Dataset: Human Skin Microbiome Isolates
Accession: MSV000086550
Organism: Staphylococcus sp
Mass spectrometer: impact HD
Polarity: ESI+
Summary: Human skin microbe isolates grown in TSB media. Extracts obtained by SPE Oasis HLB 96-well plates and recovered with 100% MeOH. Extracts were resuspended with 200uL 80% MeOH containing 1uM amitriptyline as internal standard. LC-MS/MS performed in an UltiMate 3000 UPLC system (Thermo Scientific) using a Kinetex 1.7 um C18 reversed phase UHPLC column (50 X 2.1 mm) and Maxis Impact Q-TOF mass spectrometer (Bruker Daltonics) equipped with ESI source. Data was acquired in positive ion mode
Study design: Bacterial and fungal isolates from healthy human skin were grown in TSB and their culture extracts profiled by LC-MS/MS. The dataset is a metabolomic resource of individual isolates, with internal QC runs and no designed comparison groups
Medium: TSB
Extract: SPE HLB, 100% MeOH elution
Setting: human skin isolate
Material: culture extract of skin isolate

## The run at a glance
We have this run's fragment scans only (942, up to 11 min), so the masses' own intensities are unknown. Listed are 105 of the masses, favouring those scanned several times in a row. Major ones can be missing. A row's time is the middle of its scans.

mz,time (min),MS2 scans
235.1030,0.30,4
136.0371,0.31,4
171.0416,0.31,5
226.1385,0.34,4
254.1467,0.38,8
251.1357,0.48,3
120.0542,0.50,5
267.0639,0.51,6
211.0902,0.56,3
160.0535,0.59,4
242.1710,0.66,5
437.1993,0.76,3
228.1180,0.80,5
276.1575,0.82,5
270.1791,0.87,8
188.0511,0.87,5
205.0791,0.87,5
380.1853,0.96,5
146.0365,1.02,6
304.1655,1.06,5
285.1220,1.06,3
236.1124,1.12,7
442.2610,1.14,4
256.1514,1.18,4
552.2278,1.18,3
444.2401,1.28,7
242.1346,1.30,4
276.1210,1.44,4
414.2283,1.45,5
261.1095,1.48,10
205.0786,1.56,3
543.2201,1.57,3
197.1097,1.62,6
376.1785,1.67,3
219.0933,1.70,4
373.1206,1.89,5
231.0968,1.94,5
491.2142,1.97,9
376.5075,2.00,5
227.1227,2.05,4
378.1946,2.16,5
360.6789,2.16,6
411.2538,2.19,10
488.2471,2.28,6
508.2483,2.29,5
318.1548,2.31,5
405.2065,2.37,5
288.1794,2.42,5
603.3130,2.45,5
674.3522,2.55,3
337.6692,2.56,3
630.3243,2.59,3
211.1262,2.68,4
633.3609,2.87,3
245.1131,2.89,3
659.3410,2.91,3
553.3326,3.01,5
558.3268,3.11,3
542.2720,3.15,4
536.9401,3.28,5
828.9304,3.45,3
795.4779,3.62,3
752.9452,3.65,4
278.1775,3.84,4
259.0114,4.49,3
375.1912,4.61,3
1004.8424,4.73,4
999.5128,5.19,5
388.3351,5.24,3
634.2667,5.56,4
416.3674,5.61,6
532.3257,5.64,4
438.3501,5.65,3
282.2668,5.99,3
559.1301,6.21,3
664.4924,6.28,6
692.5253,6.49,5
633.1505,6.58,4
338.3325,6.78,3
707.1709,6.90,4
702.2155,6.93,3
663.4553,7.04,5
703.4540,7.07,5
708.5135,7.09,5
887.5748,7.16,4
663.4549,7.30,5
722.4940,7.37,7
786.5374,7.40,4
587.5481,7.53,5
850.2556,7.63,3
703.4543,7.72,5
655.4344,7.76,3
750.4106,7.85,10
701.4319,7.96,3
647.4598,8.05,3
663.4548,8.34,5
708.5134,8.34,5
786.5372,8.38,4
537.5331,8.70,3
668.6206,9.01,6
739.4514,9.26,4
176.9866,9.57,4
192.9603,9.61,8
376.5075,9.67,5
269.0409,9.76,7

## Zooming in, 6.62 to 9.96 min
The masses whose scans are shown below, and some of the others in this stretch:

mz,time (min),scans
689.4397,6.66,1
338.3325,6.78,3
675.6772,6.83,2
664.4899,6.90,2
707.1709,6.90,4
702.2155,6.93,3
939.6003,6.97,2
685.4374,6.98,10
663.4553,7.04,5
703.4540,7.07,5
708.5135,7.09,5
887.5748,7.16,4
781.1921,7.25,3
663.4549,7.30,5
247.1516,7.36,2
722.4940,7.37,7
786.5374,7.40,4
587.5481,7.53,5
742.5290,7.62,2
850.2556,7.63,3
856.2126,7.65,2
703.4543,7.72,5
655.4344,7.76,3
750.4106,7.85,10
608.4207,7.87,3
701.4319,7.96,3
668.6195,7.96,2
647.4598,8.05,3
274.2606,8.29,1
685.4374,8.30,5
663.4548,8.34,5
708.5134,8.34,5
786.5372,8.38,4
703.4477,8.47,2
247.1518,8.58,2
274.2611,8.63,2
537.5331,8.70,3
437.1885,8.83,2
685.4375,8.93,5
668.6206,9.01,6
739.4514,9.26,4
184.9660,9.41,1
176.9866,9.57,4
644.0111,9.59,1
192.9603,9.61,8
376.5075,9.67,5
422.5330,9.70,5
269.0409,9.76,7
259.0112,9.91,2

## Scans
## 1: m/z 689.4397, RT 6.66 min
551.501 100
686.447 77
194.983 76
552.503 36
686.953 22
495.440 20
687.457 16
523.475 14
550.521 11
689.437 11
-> Tentative composition C34H67NaO10P+. This ion alone may not settle the call. Much of the strong signal is not assigned to this ion.

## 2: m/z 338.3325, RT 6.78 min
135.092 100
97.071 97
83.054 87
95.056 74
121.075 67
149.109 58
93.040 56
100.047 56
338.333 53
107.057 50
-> By mass alone: 135.092 C8H11N2+.

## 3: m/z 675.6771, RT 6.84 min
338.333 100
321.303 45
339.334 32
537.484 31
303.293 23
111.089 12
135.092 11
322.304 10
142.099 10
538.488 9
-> By mass alone: 135.092 C8H11N2+.

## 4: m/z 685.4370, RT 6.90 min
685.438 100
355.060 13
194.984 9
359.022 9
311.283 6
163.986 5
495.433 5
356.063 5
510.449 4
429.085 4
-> Ion formula C42H63NaO4P+; adduct and structure open. This ion alone may not settle the call.

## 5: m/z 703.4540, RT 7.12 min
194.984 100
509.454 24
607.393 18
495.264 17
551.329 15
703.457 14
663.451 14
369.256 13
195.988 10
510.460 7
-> Tentative composition C35H69NaO10P+.
Fragment ions: m/z 703.457 C35H69NaO10P+ (precursor); m/z 607.393 C29H61NaO9P+ loss of C6H8O; m/z 509.454 C30H62NaO4+ loss of C5H7O6P

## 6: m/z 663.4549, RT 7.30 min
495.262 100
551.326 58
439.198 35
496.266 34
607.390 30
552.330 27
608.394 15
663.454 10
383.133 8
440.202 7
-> Ion formula C42H64O4P+; adduct and structure open. This scan alone may not settle the call.

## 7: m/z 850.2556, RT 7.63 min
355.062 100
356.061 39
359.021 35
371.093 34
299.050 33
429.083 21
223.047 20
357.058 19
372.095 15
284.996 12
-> Tentative composition C42H44NO18+. This ion alone may not settle the call.
Fragment ions: m/z 429.083 C21H17O10+; m/z 356.061 C14H14NO10+; m/z 284.996 C6H7NO12+•; m/z 223.047 C10H9NO5+•

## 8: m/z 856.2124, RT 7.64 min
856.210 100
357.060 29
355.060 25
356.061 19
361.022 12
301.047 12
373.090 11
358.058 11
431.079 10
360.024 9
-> Tentative composition C42H40NaO18+. What was isolated is the M+1 isotope of that ion.

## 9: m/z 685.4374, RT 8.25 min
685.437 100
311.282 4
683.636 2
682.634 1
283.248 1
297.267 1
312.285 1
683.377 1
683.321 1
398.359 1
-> Ion formula C42H63NaO4P+; adduct and structure open. This ion alone may not settle the call.

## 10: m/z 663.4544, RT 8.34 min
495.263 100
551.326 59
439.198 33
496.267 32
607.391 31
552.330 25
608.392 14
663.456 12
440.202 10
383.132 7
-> Ion formula C42H64O4P+; adduct and structure open.

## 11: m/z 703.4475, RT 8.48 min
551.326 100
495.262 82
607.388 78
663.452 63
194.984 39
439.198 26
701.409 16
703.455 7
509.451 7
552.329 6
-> Tentative composition C42H65NaO5P+.
Fragment ions: m/z 607.388 C36H57NaO4P+ loss of C6H8O; m/z 551.326 C32H49NaO4P+ loss of C10H16O; m/z 495.262 C28H41NaO4P+

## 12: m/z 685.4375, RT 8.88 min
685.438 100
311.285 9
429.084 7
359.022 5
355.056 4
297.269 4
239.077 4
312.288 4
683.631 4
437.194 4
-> Ion formula C42H63NaO4P+; adduct and structure open. This ion alone may not settle the call.

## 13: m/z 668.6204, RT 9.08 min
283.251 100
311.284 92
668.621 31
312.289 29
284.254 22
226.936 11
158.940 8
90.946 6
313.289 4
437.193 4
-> Tentative composition C41H82NO5+. This spectrum alone may not be enough to confirm it.

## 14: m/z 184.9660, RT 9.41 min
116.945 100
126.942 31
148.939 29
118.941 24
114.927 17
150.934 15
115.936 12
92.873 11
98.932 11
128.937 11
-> Likely inorganic or metal-containing ion.

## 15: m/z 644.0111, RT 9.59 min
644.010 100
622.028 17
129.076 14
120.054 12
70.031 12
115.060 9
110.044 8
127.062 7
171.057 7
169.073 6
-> Likely inorganic or metal-containing ion. This scan alone may not settle the call.

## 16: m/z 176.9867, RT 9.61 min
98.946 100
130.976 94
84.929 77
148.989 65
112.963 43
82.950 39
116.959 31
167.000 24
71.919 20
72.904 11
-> Likely inorganic or metal-containing ion.

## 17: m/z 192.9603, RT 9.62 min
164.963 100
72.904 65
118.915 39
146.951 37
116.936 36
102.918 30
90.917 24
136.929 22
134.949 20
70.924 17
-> Likely inorganic or metal-containing ion.

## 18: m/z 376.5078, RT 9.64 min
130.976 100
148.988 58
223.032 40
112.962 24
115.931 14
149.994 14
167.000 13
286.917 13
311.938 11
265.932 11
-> Likely inorganic or metal-containing ion. This scan alone may not settle the call.

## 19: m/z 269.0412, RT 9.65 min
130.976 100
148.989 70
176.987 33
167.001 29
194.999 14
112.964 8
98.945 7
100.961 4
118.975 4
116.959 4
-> Likely inorganic or metal-containing ion.

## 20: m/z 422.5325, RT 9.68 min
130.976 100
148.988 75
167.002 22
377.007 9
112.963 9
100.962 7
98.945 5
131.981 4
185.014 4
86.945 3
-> Likely inorganic or metal-containing ion.

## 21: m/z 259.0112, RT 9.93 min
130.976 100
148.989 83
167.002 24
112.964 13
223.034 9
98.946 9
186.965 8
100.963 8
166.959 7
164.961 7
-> Likely inorganic or metal-containing ion. This scan alone may not settle the call.

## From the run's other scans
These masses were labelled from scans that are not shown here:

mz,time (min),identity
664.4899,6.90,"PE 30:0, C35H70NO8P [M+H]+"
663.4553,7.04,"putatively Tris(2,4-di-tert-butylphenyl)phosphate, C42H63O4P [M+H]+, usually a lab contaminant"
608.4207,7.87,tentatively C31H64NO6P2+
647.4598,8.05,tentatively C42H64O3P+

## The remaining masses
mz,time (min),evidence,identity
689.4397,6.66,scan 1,tentatively C34H67NaO10P+ (the spectrum may be mixed)
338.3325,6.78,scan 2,not assigned
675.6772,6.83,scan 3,not assigned
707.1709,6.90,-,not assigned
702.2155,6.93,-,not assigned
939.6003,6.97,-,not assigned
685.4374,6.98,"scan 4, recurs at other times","probably C42H63NaO4P+ (perhaps background, or a peak's tail)"
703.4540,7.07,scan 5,tentatively C35H69NaO10P+
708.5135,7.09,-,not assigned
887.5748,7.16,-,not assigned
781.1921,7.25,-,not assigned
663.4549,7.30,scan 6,probably C42H64O4P+
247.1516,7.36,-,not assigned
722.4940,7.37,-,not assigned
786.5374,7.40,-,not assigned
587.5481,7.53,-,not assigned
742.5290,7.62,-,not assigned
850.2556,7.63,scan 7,tentatively C42H44NO18+
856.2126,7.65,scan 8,perhaps an isotope peak of C42H40NaO18+
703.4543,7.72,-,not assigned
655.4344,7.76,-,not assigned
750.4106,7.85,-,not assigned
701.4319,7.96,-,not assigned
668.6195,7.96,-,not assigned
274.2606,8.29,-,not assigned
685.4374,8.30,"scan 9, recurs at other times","probably C42H63NaO4P+ (perhaps background, or a peak's tail)"
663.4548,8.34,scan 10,probably C42H64O4P+
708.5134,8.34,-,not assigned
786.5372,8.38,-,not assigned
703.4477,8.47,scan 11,tentatively C42H65NaO5P+
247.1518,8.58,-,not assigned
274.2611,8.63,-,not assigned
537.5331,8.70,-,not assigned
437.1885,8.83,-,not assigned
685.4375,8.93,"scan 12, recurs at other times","probably C42H63NaO4P+ (perhaps background, or a peak's tail)"
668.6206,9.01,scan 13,tentatively C41H82NO5+
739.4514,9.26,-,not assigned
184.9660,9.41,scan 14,probably an inorganic or metal-containing ion
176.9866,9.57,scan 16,probably an inorganic or metal-containing ion
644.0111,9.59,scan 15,probably an inorganic or metal-containing ion
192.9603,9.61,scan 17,probably an inorganic or metal-containing ion
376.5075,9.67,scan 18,probably an inorganic or metal-containing ion
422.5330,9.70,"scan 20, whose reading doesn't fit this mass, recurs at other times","not assigned (perhaps background, or a peak's tail)"
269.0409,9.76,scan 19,probably an inorganic or metal-containing ion
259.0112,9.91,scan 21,probably an inorganic or metal-containing ion